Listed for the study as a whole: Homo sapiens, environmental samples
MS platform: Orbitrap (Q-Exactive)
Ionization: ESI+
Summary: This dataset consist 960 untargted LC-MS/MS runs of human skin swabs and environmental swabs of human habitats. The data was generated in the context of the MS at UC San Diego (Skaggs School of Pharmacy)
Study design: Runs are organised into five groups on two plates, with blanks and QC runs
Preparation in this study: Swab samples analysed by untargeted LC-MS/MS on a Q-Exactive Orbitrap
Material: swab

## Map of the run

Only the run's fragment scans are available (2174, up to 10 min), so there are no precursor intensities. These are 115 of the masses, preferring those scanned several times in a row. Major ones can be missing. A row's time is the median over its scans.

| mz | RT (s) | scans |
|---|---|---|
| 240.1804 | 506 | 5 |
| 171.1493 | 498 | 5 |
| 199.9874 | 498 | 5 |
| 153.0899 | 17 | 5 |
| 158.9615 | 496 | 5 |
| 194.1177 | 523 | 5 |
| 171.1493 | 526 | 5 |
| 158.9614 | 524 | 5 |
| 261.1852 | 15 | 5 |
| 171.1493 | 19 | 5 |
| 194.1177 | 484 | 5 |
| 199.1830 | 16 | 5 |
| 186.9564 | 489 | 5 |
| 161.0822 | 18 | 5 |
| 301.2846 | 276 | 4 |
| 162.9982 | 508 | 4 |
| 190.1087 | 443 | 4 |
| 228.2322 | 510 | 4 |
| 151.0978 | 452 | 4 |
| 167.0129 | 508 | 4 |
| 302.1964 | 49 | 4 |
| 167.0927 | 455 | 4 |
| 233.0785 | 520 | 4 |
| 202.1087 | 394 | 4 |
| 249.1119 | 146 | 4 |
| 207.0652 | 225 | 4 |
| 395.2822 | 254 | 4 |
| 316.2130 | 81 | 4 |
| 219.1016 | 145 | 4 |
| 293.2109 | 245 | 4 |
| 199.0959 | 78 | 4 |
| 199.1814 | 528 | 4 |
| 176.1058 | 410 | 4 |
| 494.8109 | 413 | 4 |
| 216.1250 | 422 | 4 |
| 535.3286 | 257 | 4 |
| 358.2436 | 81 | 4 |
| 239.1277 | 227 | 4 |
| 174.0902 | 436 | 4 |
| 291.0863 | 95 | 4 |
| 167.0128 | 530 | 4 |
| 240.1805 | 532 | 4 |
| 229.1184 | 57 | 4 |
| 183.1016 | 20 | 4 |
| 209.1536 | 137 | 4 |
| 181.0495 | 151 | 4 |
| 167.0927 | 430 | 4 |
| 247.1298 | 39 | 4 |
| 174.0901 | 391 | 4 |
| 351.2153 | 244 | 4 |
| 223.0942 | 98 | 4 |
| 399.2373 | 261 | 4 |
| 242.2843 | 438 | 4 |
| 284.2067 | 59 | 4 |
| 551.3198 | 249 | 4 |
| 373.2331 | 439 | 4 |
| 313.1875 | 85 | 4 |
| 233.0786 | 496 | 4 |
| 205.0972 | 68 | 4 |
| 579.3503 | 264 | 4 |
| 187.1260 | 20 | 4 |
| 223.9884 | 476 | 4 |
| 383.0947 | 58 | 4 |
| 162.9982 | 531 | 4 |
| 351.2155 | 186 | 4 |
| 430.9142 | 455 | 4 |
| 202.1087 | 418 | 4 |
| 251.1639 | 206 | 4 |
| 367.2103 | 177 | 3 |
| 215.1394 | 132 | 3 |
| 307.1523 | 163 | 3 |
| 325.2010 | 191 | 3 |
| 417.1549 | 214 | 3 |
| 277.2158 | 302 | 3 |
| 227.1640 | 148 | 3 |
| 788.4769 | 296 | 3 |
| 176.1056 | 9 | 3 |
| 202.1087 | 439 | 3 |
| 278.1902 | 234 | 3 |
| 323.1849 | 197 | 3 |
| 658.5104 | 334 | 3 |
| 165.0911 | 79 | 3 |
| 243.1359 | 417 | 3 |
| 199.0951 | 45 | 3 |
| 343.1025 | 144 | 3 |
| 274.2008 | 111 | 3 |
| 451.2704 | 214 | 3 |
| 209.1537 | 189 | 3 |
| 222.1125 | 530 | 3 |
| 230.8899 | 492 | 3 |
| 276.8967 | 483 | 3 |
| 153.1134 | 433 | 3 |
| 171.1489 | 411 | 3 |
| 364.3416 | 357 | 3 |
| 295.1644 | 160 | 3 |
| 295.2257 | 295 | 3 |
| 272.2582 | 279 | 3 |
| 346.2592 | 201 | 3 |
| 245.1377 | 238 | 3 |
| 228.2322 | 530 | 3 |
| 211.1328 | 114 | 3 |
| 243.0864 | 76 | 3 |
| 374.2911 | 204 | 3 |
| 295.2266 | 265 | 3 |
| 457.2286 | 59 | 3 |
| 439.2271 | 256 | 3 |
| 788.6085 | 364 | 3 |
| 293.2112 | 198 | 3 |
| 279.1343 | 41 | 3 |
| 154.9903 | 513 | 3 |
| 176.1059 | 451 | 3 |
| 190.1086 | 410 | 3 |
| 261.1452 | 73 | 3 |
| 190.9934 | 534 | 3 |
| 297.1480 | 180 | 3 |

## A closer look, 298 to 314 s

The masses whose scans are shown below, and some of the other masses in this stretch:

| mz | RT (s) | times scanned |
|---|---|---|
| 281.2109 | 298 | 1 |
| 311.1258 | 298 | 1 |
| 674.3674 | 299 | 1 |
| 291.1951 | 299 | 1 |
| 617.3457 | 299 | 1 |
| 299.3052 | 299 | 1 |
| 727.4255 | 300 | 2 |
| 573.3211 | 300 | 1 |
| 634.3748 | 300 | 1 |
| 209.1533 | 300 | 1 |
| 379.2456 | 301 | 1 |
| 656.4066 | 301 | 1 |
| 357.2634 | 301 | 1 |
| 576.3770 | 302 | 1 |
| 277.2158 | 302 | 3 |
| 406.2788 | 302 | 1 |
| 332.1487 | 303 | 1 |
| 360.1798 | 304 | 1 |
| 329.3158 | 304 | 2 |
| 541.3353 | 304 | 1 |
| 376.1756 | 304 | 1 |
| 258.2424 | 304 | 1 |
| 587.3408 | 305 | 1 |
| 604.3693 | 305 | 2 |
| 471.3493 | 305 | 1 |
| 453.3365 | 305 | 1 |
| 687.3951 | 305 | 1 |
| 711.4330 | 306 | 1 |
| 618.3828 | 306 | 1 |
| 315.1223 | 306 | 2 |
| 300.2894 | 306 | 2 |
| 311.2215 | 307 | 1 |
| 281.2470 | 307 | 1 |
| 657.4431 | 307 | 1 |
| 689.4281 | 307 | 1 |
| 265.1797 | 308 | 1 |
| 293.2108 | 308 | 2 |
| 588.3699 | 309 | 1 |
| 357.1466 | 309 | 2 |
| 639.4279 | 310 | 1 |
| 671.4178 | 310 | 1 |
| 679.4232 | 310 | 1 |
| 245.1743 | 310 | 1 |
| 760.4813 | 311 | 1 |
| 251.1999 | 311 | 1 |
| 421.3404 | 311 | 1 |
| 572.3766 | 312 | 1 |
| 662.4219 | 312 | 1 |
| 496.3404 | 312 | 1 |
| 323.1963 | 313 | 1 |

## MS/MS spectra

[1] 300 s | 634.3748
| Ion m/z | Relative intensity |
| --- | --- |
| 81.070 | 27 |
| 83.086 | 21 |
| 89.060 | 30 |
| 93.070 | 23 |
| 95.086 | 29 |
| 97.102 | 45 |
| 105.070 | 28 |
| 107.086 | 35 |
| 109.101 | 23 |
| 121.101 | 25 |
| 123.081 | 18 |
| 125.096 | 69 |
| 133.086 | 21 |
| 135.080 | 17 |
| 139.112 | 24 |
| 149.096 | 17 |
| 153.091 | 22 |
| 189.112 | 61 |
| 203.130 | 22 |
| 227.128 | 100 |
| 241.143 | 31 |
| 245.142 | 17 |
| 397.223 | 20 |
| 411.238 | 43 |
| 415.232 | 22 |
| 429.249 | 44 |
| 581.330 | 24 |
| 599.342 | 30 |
By mass alone: 149.096 C10H13O+, 139.112 C9H15O+, 133.086 C6H13O3+, 125.096 C8H13O+, 121.101 C9H13+, 109.101 C8H13+, 107.086 C8H11+, 105.070 C8H9+, 97.102 C7H13+, 95.086 C7H11+, 93.070 C7H9+, 89.060 C4H9O2+, 83.086 C6H11+, 81.070 C6H9+. Often a marker: 133.086 (polyethylene glycol unit), 89.060 (polyethylene glycol unit); isomers are possible.

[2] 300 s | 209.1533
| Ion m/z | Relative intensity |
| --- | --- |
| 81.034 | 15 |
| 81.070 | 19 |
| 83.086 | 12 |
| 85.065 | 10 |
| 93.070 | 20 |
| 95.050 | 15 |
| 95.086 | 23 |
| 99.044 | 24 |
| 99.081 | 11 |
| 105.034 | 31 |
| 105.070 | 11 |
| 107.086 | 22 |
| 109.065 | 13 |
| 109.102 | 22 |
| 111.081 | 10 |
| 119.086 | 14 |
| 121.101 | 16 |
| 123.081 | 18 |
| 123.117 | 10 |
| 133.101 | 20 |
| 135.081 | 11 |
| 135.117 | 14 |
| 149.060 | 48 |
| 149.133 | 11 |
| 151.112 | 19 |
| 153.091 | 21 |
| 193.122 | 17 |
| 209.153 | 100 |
Ion C13H21O2+, likely [M+H]+ of C13H20O2; structure open.
Peaks:
- 81.034 C5H5O+ loss of C8H16O
- 81.070 C6H9+ loss of C7H12O2
- 83.086 C6H11+ loss of C7H10O2
- 85.065 C5H9O+ loss of C8H12O
- 93.070 C7H9+ loss of C6H12O2
- 95.050 C6H7O+ loss of C7H14O
- 95.086 C7H11+ loss of C6H10O2
- 99.044 C5H7O2+ loss of C8H14
- 99.081 C6H11O+ loss of C7H10O
- 105.034 C7H5O+
- 105.070 C8H9+ loss of C5H12O2
- 107.086 C8H11+ loss of C5H10O2
- 109.065 C7H9O+ loss of C6H12O
- 109.102 C8H13+ loss of C5H8O2
- 111.081 C7H11O+ loss of C6H10O
- 119.086 C9H11+ loss of C4H10O2
- 121.101 C9H13+ loss of C4H8O2
- 123.117 C9H15+ loss of C4H6O2
- 133.101 C10H13+ loss of C3H8O2
- 135.081 C9H11O+ loss of C4H10O
- 135.117 C10H15+ loss of C3H6O2
- 149.133 C11H17+ loss of C2H4O2
- 151.112 C10H15O+ loss of C3H6O
- 153.091 C9H13O2+ loss of C4H8
- 193.122 C12H17O2+ loss of CH4
- 209.153 precursor
Possible structures for C13H20O2 [M+H]+ (probability):
- CC(=O)C=CC12OC1(C)CCCC2(C)C, p=0.06
- CC1=CC(=O)CC(C)(C)C1C=CC(C)O, p=0.06
- other, p=0.88

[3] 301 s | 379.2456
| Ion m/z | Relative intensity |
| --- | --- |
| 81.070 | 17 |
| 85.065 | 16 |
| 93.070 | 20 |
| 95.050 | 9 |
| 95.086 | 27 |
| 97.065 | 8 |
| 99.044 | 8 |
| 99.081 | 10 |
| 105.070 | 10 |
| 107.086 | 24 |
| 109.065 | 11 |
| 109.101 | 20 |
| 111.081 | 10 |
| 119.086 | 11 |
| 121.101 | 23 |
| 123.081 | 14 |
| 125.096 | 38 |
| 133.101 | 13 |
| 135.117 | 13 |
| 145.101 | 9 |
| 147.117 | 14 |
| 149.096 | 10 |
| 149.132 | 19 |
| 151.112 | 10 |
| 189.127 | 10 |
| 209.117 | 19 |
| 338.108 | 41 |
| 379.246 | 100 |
Ion formula probably C22H35O5+. A better scan would help confirm this.
Peaks:
- 81.070 C6H9+
- 85.065 C5H9O+
- 93.070 C7H9+
- 95.050 C6H7O+
- 95.086 C7H11+
- 97.065 C6H9O+
- 99.044 C5H7O2+
- 99.081 C6H11O+
- 105.070 C8H9+
- 107.086 C8H11+
- 109.065 C7H9O+
- 109.101 C8H13+
- 111.081 C7H11O+
- 119.086 C9H11+
- 121.101 C9H13+
- 125.096 C8H13O+
- 133.101 C10H13+
- 135.117 C10H15+
- 145.101 C11H13+
- 147.117 C11H15+
- 149.096 C10H13O+
- 149.132 C11H17+
- 151.112 C10H15O+
- 189.127 C13H17O+ loss of C9H18O4
- 209.117 C12H17O3+ loss of C10H18O2
- 379.246 precursor

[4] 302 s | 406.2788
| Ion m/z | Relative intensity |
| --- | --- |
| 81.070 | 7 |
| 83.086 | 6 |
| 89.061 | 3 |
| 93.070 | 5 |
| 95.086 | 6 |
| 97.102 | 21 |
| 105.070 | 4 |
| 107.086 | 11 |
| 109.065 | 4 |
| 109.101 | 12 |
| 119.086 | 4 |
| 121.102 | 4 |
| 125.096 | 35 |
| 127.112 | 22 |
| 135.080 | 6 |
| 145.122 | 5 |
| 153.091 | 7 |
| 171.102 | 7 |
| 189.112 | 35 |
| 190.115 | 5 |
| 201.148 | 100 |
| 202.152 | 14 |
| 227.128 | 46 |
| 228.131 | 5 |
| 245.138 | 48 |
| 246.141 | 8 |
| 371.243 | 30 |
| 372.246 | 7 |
Ion formula probably C20H40NO7+.
Peaks:
- 81.070 C6H9+
- 83.086 C6H11+
- 93.070 C7H9+
- 95.086 C7H11+
- 97.102 C7H13+
- 105.070 C8H9+
- 107.086 C8H11+
- 109.101 C8H13+
- 125.096 C8H13O+
- 127.112 C8H15O+
- 135.080 C9H11O+
- 145.122 C8H17O2+
- 153.091 C9H13O2+
- 171.102 C9H15O3+
- 189.112 C9H17O4+
- 201.148 C11H21O3+
- 245.138 C12H21O5+ loss of C8H19NO2
- 371.243 C20H35O6+ loss of H2O + NH3

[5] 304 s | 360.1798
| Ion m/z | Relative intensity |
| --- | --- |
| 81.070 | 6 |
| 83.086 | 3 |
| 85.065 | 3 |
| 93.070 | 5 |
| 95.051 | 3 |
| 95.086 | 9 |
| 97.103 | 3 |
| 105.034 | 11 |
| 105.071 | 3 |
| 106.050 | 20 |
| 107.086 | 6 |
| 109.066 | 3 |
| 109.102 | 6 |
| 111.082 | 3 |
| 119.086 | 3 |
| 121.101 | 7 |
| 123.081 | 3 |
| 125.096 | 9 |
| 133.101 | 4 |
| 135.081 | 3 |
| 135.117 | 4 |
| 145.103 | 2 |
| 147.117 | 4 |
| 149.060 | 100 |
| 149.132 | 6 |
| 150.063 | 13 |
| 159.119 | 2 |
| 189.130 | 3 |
Ion formula probably C20H26NO5+. A better scan would help confirm this.
Peaks:
- 81.070 C6H9+
- 93.070 C7H9+
- 95.086 C7H11+
- 105.034 C7H5O+
- 107.086 C8H11+
- 109.102 C8H13+
- 121.101 C9H13+
- 125.096 C8H13O+
- 133.101 C10H13+
- 149.060 C9H9O2+
- 149.132 C11H17+

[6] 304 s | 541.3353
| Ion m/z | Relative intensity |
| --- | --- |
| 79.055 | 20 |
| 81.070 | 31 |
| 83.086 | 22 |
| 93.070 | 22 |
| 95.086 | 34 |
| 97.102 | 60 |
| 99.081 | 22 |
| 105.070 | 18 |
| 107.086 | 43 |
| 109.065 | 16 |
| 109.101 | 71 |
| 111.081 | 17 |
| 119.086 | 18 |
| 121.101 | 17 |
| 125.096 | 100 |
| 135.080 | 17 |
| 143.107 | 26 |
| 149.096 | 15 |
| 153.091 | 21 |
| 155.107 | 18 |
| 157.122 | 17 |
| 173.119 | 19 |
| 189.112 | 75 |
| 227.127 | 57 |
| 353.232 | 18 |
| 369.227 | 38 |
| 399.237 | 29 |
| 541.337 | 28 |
Ion formula probably C27H50NaO9+. The call may need more than this one scan.
Peaks:
- 79.055 C6H7+
- 81.070 C6H9+
- 83.086 C6H11+
- 93.070 C7H9+
- 95.086 C7H11+
- 97.102 C7H13+
- 99.081 C6H11O+
- 105.070 C8H9+
- 107.086 C8H11+
- 109.065 C7H9O+
- 109.101 C8H13+
- 111.081 C7H11O+
- 119.086 C9H11+
- 121.101 C9H13+
- 125.096 C8H13O+
- 135.080 C9H11O+
- 143.107 C8H15O2+
- 149.096 C10H13O+
- 153.091 C9H13O2+
- 155.107 C9H15O2+
- 157.122 C9H17O2+
- 189.112 C9H17O4+
- 227.127 C12H19O4+
- 353.232 C20H33O5+
- 541.337 precursor
Possible structures for C27H50O9 [M+Na]+ (probability):
- CCCCCCCCC(CC(=O)O)OC(=O)CC(CCCCCCC)OC1OC(C)C(O)C(O)C1O (in silico), p=0.09
- CCCCCCCC(CC(=O)OC)OC(=O)CC(CCCCCCC)OC1OC(C)C(O)C(O)C1O (in silico), p=0.03
- other, p=0.88

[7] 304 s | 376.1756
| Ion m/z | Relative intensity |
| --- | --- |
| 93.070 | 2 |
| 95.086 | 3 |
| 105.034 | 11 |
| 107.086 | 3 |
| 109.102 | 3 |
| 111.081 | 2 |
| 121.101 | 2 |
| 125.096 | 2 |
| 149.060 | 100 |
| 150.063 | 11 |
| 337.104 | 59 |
Likely Triethylene glycol dibenzoate, O=C(OCCOCCOCCOC(=O)c1ccccc1)c1ccccc1 (C20H22O6, [M+NH4]+). Class: Benzene and substituted derivatives.
Peaks:
- 105.034 C7H5O+ benzoyl
- 149.060 C9H9O2+ (*CCOC(=O)c1ccccc1)
Possible structures for C20H22O6 [M+NH4]+ (probability):
- Triethylene glycol dibenzoate, O=C(OCCOCCOCCOC(=O)c1ccccc1)c1ccccc1, p=0.89
- other, p=0.11

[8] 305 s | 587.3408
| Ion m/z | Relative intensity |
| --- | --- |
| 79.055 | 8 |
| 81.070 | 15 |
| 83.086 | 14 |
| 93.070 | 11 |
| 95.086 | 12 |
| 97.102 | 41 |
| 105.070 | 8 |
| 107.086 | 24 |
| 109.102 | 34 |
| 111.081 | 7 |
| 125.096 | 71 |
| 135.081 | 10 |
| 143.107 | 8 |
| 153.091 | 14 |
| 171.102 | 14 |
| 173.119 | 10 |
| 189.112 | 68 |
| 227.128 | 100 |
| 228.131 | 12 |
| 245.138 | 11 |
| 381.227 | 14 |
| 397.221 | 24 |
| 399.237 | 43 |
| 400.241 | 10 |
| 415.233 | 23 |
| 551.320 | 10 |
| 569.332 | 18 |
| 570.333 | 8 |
Ion formula probably C30H51O11+.
Peaks:
- 79.055 C6H7+
- 81.070 C6H9+
- 83.086 C6H11+
- 93.070 C7H9+
- 95.086 C7H11+
- 97.102 C7H13+
- 105.070 C8H9+
- 107.086 C8H11+
- 109.102 C8H13+
- 111.081 C7H11O+
- 125.096 C8H13O+
- 135.081 C9H11O+
- 143.107 C8H15O2+
- 153.091 C9H13O2+
- 171.102 C9H15O3+
- 189.112 C9H17O4+
- 227.128 C12H19O4+
- 245.138 C12H21O5+
- 381.227 C21H33O6+
- 397.221 C21H33O7+ loss of C9H18O4
- 399.237 C21H35O7+ loss of C9H16O4
- 415.233 C21H35O8+ loss of C9H16O3
- 551.320 C30H47O9+ loss of 2 H2O
- 569.332 C30H49O10+ loss of H2O

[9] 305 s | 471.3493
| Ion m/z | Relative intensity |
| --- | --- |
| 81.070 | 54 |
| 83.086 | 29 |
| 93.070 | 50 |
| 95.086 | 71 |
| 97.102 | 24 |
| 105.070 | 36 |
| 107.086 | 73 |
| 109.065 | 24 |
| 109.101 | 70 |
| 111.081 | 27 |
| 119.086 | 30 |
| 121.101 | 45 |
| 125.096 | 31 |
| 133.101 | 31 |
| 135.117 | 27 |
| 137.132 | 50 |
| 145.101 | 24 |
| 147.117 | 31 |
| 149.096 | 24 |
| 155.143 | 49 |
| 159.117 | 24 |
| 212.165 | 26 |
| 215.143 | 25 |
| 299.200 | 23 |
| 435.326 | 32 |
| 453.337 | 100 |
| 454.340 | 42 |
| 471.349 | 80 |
Ion C30H47O4+, likely [M+H]+ of C30H46O4; structure open.
Peaks:
- 81.070 C6H9+
- 83.086 C6H11+
- 93.070 C7H9+
- 95.086 C7H11+
- 97.102 C7H13+
- 105.070 C8H9+
- 107.086 C8H11+
- 109.065 C7H9O+
- 109.101 C8H13+
- 111.081 C7H11O+
- 119.086 C9H11+
- 121.101 C9H13+
- 125.096 C8H13O+
- 133.101 C10H13+
- 135.117 C10H15+
- 137.132 C10H17+
- 145.101 C11H13+
- 147.117 C11H15+
- 149.096 C10H13O+
- 155.143 C10H19O+
- 159.117 C12H15+
- 215.143 C15H19O+
- 299.200 C20H27O2+ loss of C10H20O2
- 435.326 C30H43O2+ loss of 2 H2O
- 453.337 C30H45O3+ loss of H2O
- 471.349 precursor

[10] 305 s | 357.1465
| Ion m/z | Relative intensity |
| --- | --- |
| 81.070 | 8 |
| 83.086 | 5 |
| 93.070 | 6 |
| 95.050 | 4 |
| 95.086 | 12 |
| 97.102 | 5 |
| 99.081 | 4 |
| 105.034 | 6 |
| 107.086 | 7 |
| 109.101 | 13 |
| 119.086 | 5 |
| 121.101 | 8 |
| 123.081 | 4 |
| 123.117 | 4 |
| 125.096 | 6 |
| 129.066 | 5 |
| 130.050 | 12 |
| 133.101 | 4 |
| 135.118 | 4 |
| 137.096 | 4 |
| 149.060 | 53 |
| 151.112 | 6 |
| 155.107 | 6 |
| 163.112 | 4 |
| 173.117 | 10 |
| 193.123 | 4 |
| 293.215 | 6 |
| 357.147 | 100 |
By mass alone: 173.117 C9H17O3+, 163.112 C11H15O+, 155.107 C9H15O2+, 151.112 C10H15O+, 137.096 C9H13O+, 133.101 C10H13+, 130.050 C5H8NO3+, 129.066 C5H9N2O2+, 125.096 C8H13O+, 123.117 C9H15+, 121.101 C9H13+, 119.086 C9H11+, 109.101 C8H13+, 107.086 C8H11+, 99.081 C6H11O+, 97.102 C7H13+, 95.086 C7H11+, 95.050 C6H7O+, 93.070 C7H9+, 83.086 C6H11+, 81.070 C6H9+.

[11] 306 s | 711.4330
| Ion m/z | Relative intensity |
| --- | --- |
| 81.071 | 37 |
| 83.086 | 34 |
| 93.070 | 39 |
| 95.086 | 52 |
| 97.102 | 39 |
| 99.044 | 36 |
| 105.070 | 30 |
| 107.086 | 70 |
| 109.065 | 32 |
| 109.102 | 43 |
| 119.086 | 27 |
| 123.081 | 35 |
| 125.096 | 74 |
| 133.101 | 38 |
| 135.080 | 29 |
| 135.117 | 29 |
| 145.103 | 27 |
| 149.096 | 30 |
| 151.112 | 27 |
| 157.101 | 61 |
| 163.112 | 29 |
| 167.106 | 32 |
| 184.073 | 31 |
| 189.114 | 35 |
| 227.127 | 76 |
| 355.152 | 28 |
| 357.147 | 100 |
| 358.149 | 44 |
By mass alone: 163.112 C11H15O+, 157.101 C12H13+, 151.112 C10H15O+, 149.096 C10H13O+, 135.117 C10H15+, 135.080 C9H11O+, 133.101 C10H13+, 125.096 C8H13O+, 119.086 C9H11+, 109.102 C8H13+, 109.065 C7H9O+, 107.086 C8H11+, 105.070 C8H9+, 99.044 C5H7O2+, 97.102 C7H13+, 95.086 C7H11+, 93.070 C7H9+, 83.086 C6H11+, 81.071 C6H9+.

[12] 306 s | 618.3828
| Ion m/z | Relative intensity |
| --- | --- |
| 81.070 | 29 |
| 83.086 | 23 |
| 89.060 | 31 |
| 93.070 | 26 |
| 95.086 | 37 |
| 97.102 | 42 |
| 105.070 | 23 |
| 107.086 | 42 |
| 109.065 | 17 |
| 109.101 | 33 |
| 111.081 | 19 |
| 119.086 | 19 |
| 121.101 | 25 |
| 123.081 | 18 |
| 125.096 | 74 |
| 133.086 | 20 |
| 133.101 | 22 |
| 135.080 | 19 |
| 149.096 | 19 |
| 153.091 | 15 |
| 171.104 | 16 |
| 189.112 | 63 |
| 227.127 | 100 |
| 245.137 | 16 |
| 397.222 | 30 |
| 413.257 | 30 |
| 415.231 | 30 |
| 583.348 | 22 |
Ion formula probably C31H56NO11+.
Peaks:
- 81.070 C6H9+
- 83.086 C6H11+
- 89.060 C4H9O2+
- 93.070 C7H9+
- 95.086 C7H11+
- 97.102 C7H13+
- 105.070 C8H9+
- 107.086 C8H11+
- 109.065 C7H9O+
- 109.101 C8H13+
- 111.081 C7H11O+
- 119.086 C9H11+
- 121.101 C9H13+
- 125.096 C8H13O+
- 133.086 C6H13O3+
- 133.101 C10H13+
- 135.080 C9H11O+
- 149.096 C10H13O+
- 153.091 C9H13O2+
- 171.104 C12H13N+•
- 189.112 C9H17O4+
- 227.127 C12H19O4+
- 245.137 C12H21O5+
- 397.222 C21H33O7+
- 415.231 C21H35O8+
- 583.348 C31H51O10+ loss of H2O + NH3

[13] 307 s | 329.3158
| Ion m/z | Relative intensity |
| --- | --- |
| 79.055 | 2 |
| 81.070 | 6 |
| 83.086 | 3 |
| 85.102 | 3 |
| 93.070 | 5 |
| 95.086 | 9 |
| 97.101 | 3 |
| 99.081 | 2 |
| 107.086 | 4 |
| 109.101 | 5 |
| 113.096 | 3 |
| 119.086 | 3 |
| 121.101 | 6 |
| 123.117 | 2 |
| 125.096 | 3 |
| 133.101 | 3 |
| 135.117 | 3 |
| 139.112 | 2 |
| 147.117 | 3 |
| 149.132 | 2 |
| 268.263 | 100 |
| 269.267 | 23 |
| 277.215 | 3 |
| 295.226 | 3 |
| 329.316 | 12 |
Tentatively N,N-dimethyl-3-(tetradecanoylamino)propan-1-amine oxide, CCCCCCCCCCCCCC(=O)NCCC[N+](C)(C)[O-] or a related isomer (C19H40N2O2, [M+H]+). Class: Fatty Acyls.
Peaks:
- 81.070 C6H9+
- 93.070 C7H9+
- 95.086 C7H11+
- 107.086 C8H11+
- 109.101 C8H13+
- 121.101 C9H13+
- 268.263 C17H34NO+ loss of C2H7NO
- 329.316 precursor

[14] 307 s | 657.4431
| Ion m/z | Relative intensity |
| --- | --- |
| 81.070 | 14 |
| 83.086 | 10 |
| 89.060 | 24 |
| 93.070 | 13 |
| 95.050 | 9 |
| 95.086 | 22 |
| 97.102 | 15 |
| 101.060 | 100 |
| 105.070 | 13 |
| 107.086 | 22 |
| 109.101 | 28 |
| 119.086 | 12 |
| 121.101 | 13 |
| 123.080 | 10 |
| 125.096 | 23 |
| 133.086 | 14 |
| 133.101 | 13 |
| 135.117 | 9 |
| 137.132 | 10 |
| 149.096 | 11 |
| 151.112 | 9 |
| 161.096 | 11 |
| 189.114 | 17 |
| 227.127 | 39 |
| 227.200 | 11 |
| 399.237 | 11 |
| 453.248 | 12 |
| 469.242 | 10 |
Tentatively CCCCCCCCCC(=O)OCCOCCOCCOCCOCCOCCOCCOCCOCCOCCOCCO (C32H64O13, [M+H]+). A better scan would help confirm this.
Peaks:
- 81.070 C6H9+
- 83.086 C6H11+
- 89.060 C4H9O2+
- 93.070 C7H9+
- 95.050 C6H7O+
- 95.086 C7H11+
- 97.102 C7H13+
- 101.060 C5H9O2+
- 105.070 C8H9+
- 107.086 C8H11+
- 109.101 C8H13+
- 119.086 C9H11+
- 121.101 C9H13+
- 125.096 C8H13O+
- 133.086 C6H13O3+
- 133.101 C10H13+
- 135.117 C10H15+
- 137.132 C10H17+
- 149.096 C10H13O+
- 151.112 C10H15O+
- 161.096 C11H13O+
- 227.127 C12H19O4+
- 227.200 C14H27O2+
Possible structures for C32H64O13 [M+H]+ (probability):
- CCCCCCCCCC(=O)OCCOCCOCCOCCOCCOCCOCCOCCOCCOCCOCCO, p=0.66
- other, p=0.34

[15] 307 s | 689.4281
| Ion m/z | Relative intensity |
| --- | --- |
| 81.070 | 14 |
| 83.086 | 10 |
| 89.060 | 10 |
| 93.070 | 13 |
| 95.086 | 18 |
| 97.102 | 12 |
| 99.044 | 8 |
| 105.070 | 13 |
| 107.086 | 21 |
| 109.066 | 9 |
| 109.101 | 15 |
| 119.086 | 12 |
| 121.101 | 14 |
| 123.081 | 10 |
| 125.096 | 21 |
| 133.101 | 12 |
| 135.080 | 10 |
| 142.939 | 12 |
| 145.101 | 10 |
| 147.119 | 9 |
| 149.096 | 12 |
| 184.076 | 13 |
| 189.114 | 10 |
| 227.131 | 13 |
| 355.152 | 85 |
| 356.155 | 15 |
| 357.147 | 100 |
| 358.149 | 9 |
By mass alone: 149.096 C10H13O+, 145.101 C11H13+, 135.080 C9H11O+, 133.101 C10H13+, 125.096 C8H13O+, 121.101 C9H13+, 119.086 C9H11+, 109.101 C8H13+, 107.086 C8H11+, 105.070 C8H9+, 99.044 C5H7O2+, 97.102 C7H13+, 95.086 C7H11+, 93.070 C7H9+, 89.060 C4H9O2+, 83.086 C6H11+, 81.070 C6H9+.

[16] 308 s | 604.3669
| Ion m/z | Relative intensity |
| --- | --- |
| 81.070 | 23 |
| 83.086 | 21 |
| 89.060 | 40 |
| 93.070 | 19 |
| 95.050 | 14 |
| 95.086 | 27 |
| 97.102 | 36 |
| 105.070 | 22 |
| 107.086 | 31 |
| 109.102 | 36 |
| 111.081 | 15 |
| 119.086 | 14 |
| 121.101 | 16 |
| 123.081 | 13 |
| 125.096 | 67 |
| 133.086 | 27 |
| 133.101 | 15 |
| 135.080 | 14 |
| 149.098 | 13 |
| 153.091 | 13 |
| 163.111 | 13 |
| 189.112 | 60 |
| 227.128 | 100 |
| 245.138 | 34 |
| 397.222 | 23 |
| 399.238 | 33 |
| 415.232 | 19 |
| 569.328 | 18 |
Ion formula probably C30H54NO11+.
Peaks:
- 81.070 C6H9+
- 83.086 C6H11+
- 89.060 C4H9O2+
- 93.070 C7H9+
- 95.050 C6H7O+
- 95.086 C7H11+
- 97.102 C7H13+
- 105.070 C8H9+
- 107.086 C8H11+
- 109.102 C8H13+
- 111.081 C7H11O+
- 119.086 C9H11+
- 121.101 C9H13+
- 125.096 C8H13O+
- 133.086 C6H13O3+
- 133.101 C10H13+
- 135.080 C9H11O+
- 153.091 C9H13O2+
- 163.111 C11H15O+
- 189.112 C9H17O4+
- 227.128 C12H19O4+
- 245.138 C12H21O5+
- 397.222 C21H33O7+
- 399.238 C21H35O7+
- 415.232 C21H35O8+ loss of C9H19NO3

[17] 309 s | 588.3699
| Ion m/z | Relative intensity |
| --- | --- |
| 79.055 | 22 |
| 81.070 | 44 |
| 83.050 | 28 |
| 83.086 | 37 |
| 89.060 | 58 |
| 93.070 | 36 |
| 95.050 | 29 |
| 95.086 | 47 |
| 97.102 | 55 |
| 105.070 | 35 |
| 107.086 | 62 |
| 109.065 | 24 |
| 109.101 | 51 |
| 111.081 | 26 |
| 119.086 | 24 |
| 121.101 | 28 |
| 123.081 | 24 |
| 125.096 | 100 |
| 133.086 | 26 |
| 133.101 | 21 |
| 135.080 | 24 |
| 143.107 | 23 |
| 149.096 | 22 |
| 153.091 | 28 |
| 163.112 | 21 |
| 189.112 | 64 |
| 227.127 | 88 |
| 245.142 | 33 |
By mass alone: 163.112 C11H15O+, 149.096 C10H13O+, 143.107 C8H15O2+, 135.080 C9H11O+, 133.101 C10H13+, 133.086 C6H13O3+, 125.096 C8H13O+, 121.101 C9H13+, 119.086 C9H11+, 111.081 C7H11O+, 109.101 C8H13+, 109.065 C7H9O+, 107.086 C8H11+, 105.070 C8H9+, 97.102 C7H13+, 95.086 C7H11+, 95.050 C6H7O+, 93.070 C7H9+, 89.060 C4H9O2+, 83.086 C6H11+, 83.050 C5H7O+, 81.070 C6H9+, 79.055 C6H7+. Often a marker: 133.086 (polyethylene glycol unit), 89.060 (polyethylene glycol unit); isomers are possible.

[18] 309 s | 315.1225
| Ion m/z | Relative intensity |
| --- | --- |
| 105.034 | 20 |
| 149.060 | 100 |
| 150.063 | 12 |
Likely Diethylene glycol dibenzoate, O=C(OCCOCCOC(=O)c1ccccc1)c1ccccc1 or a close isomer (C18H18O5, [M+H]+).
Peaks:
- 105.034 C7H5O+
- 149.060 C9H9O2+ loss of C9H10O3
Possible structures for C18H18O5 [M+H]+ (probability):
- Diethylene glycol dibenzoate, O=C(OCCOCCOC(=O)c1ccccc1)c1ccccc1, p=0.42
- other, p=0.58

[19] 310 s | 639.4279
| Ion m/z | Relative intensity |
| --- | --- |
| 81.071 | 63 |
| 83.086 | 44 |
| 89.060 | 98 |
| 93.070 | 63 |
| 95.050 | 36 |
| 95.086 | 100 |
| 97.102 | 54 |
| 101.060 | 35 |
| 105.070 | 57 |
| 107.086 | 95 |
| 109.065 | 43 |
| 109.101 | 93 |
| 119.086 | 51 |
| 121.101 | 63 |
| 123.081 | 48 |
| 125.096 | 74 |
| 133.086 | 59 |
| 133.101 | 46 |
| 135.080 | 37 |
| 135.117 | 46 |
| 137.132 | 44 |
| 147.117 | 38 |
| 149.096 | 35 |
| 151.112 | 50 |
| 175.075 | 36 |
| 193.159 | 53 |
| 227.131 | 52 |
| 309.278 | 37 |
By mass alone: 151.112 C10H15O+, 149.096 C10H13O+, 147.117 C11H15+, 137.132 C10H17+, 135.117 C10H15+, 133.101 C10H13+, 133.086 C6H13O3+, 125.096 C8H13O+, 121.101 C9H13+, 119.086 C9H11+, 109.101 C8H13+, 109.065 C7H9O+, 107.086 C8H11+, 105.070 C8H9+, 101.060 C5H9O2+, 97.102 C7H13+, 95.086 C7H11+, 95.050 C6H7O+, 93.070 C7H9+, 89.060 C4H9O2+, 83.086 C6H11+, 81.071 C6H9+. Often a marker: 133.086 (polyethylene glycol unit), 89.060 (polyethylene glycol unit); isomers are possible. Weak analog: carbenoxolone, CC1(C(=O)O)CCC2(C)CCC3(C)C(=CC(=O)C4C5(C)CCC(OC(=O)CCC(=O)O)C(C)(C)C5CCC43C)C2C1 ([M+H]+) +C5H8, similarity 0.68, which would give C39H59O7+.

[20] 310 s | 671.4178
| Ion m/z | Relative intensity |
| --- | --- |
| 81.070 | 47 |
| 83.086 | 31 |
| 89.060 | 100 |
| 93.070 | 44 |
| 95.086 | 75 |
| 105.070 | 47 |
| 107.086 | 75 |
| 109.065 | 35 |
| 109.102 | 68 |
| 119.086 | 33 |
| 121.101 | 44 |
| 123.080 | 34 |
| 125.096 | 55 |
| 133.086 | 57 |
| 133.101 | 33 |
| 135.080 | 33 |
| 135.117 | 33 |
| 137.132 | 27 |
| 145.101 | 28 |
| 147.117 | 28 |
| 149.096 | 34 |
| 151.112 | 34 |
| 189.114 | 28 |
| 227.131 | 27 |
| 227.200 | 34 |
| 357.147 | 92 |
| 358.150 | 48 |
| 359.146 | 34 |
By mass alone: 151.112 C10H15O+, 149.096 C10H13O+, 147.117 C11H15+, 145.101 C11H13+, 137.132 C10H17+, 135.117 C10H15+, 135.080 C9H11O+, 133.101 C10H13+, 133.086 C6H13O3+, 125.096 C8H13O+, 121.101 C9H13+, 119.086 C9H11+, 109.102 C8H13+, 109.065 C7H9O+, 107.086 C8H11+, 105.070 C8H9+, 95.086 C7H11+, 93.070 C7H9+, 89.060 C4H9O2+, 83.086 C6H11+, 81.070 C6H9+. Often a marker: 133.086 (polyethylene glycol unit), 89.060 (polyethylene glycol unit); isomers are possible.

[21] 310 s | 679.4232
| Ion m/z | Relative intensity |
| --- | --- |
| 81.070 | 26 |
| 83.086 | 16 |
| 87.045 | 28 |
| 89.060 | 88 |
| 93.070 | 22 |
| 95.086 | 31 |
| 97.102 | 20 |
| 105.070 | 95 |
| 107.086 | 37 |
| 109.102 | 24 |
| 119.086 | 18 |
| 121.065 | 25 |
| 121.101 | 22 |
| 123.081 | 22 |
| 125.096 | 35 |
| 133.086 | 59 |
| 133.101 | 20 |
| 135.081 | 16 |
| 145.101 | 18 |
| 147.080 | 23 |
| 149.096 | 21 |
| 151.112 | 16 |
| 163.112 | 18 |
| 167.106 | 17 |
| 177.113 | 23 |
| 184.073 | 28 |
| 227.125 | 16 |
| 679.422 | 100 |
Comes out with scan 14, and together they fit one molecule, C32H64O13, as [M+H]+ there and [M+Na]+ here. So this ion is probably C32H64NaO13+.
Peaks:
- 81.070 C6H9+
- 83.086 C6H11+
- 87.045 C4H7O2+
- 89.060 C4H9O2+
- 93.070 C7H9+
- 95.086 C7H11+
- 97.102 C7H13+
- 105.070 C8H9+
- 107.086 C8H11+
- 109.102 C8H13+
- 119.086 C9H11+
- 121.065 C8H9O+
- 121.101 C9H13+
- 125.096 C8H13O+
- 133.086 C6H13O3+
- 133.101 C10H13+
- 135.081 C9H11O+
- 145.101 C11H13+
- 147.080 C10H11O+
- 149.096 C10H13O+
- 151.112 C10H15O+
- 163.112 C11H15O+
- 167.106 C10H15O2+
- 227.125 C10H20NaO4+
- 679.422 precursor

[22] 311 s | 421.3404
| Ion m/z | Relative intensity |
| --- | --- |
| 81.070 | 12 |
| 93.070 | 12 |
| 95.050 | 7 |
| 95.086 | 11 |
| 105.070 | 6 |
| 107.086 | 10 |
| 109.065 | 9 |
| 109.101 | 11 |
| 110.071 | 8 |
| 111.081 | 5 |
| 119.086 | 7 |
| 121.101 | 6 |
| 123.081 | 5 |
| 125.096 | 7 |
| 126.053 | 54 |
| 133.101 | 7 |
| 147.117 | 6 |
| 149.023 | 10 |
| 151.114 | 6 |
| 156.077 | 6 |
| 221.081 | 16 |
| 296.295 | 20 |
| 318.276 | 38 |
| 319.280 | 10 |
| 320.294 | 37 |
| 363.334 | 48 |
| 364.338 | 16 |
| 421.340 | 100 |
Tentatively pendecamaine, CCCCCCCCCCCCCCCC(=O)NCCC[N+](C)(C)CC(=O)[O-] or a related isomer (C23H46N2O3, [M+Na]+). Another ion of the same compound would help confirm this.
Peaks:
- 81.070 C6H9+
- 93.070 C7H9+
- 95.050 C6H7O+
- 95.086 C7H11+
- 105.070 C8H9+
- 107.086 C8H11+
- 109.065 C7H9O+
- 109.101 C8H13+
- 111.081 C7H11O+
- 119.086 C9H11+
- 121.101 C9H13+
- 125.096 C8H13O+
- 126.053 C4H9NNaO2+
- 133.101 C10H13+
- 147.117 C11H15+
- 296.295 C19H38NO+ loss of C4H8NNaO2
- 318.276 C19H37NNaO+ loss of C4H9NO2
- 320.294 C21H38NO+
- 363.334 C21H44N2NaO+ loss of C2H2O2
- 421.340 precursor

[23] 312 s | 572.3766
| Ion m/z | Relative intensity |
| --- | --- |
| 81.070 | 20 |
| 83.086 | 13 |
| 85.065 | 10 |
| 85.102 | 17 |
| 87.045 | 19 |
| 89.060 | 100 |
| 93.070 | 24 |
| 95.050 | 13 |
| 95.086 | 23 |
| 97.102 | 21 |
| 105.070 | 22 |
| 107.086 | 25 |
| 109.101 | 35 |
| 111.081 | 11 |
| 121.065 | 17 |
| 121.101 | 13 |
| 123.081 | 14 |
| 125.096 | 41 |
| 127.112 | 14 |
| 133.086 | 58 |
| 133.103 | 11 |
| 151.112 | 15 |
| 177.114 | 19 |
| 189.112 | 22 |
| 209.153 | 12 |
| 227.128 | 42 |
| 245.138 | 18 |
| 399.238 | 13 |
By mass alone: 151.112 C10H15O+, 133.086 C6H13O3+, 127.112 C8H15O+, 125.096 C8H13O+, 121.101 C9H13+, 121.065 C8H9O+, 111.081 C7H11O+, 109.101 C8H13+, 107.086 C8H11+, 105.070 C8H9+, 97.102 C7H13+, 95.086 C7H11+, 95.050 C6H7O+, 93.070 C7H9+, 89.060 C4H9O2+, 87.045 C4H7O2+, 85.102 C6H13+, 85.065 C5H9O+, 83.086 C6H11+, 81.070 C6H9+. Often a marker: 133.086 (polyethylene glycol unit), 89.060 (polyethylene glycol unit); isomers are possible. Formula candidates: C30H54NO9+, score 0.20.

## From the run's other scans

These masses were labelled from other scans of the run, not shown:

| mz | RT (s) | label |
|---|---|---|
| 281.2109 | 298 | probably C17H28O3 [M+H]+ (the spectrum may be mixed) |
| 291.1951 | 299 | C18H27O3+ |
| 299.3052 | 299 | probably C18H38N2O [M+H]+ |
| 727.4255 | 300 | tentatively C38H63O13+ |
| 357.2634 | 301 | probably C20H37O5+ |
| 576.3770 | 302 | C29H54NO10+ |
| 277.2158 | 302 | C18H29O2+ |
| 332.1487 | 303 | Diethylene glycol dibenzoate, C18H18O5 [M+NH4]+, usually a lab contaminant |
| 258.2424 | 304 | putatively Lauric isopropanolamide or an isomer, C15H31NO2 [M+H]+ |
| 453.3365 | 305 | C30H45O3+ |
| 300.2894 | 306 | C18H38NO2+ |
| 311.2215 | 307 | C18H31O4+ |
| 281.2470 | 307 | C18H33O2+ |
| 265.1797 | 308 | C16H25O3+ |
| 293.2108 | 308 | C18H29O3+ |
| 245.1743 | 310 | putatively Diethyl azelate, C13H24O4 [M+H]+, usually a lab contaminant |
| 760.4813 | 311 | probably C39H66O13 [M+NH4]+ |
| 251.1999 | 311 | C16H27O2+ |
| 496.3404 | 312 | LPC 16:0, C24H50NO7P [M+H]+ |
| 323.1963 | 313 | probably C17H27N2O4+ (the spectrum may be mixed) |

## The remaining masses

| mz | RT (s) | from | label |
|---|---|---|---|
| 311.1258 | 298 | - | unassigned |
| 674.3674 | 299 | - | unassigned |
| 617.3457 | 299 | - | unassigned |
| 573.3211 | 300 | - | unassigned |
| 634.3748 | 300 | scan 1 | unassigned |
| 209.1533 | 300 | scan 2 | probably C13H20O2 [M+H]+ |
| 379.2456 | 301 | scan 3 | tentatively C22H35O5+ |
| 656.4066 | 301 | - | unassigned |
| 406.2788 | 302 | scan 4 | tentatively C20H40NO7+ |
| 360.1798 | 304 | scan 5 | tentatively C20H26NO5+ |
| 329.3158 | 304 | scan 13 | tentatively N,N-dimethyl-3-(tetradecanoylamino)propan-1-amine oxide or an isomer, C19H40N2O2 [M+H]+, usually a lab contaminant |
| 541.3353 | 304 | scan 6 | tentatively C27H50NaO9+ |
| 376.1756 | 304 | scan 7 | likely Triethylene glycol dibenzoate, C20H22O6 [M+NH4]+, usually a lab contaminant |
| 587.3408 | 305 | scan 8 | tentatively C30H51O11+ |
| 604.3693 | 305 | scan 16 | tentatively C30H54NO11+ |
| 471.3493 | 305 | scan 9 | probably C30H46O4 [M+H]+ |
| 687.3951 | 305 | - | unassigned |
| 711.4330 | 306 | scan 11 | unassigned |
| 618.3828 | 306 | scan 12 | tentatively C31H56NO11+ |
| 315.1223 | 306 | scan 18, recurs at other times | likely Diethylene glycol dibenzoate or an isomer, C18H18O5 [M+H]+, usually a lab contaminant (perhaps background, or a peak's tail) |
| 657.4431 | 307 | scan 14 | tentatively CCCCCCCCCC(=O)OCCOCCOCCOCCOCCOCCOCCOCCOCCOCCOCCO, C32H64O13 [M+H]+, usually a lab contaminant |
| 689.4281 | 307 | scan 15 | unassigned |
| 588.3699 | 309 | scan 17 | unassigned |
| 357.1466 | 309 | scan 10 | unassigned |
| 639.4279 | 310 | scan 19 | unassigned |
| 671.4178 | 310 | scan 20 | unassigned |
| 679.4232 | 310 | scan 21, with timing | probably [M+Na]+ of the molecule that gives 657.4431 (C32H64O13), usually a lab contaminant |
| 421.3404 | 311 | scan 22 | tentatively pendecamaine or an isomer, C23H46N2O3 [M+Na]+, usually a lab contaminant |
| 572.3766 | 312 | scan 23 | unassigned |
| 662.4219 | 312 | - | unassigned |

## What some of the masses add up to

- At 307 s, 2 masses probably come from one molecule, tentatively CCCCCCCCCC(=O)OCCOCCOCCOCCOCCOCCOCCOCCOCCOCCOCCO (C32H64O13), usually a lab contaminant: 657.4431 [M+H]+ and 679.4232 [M+Na]+.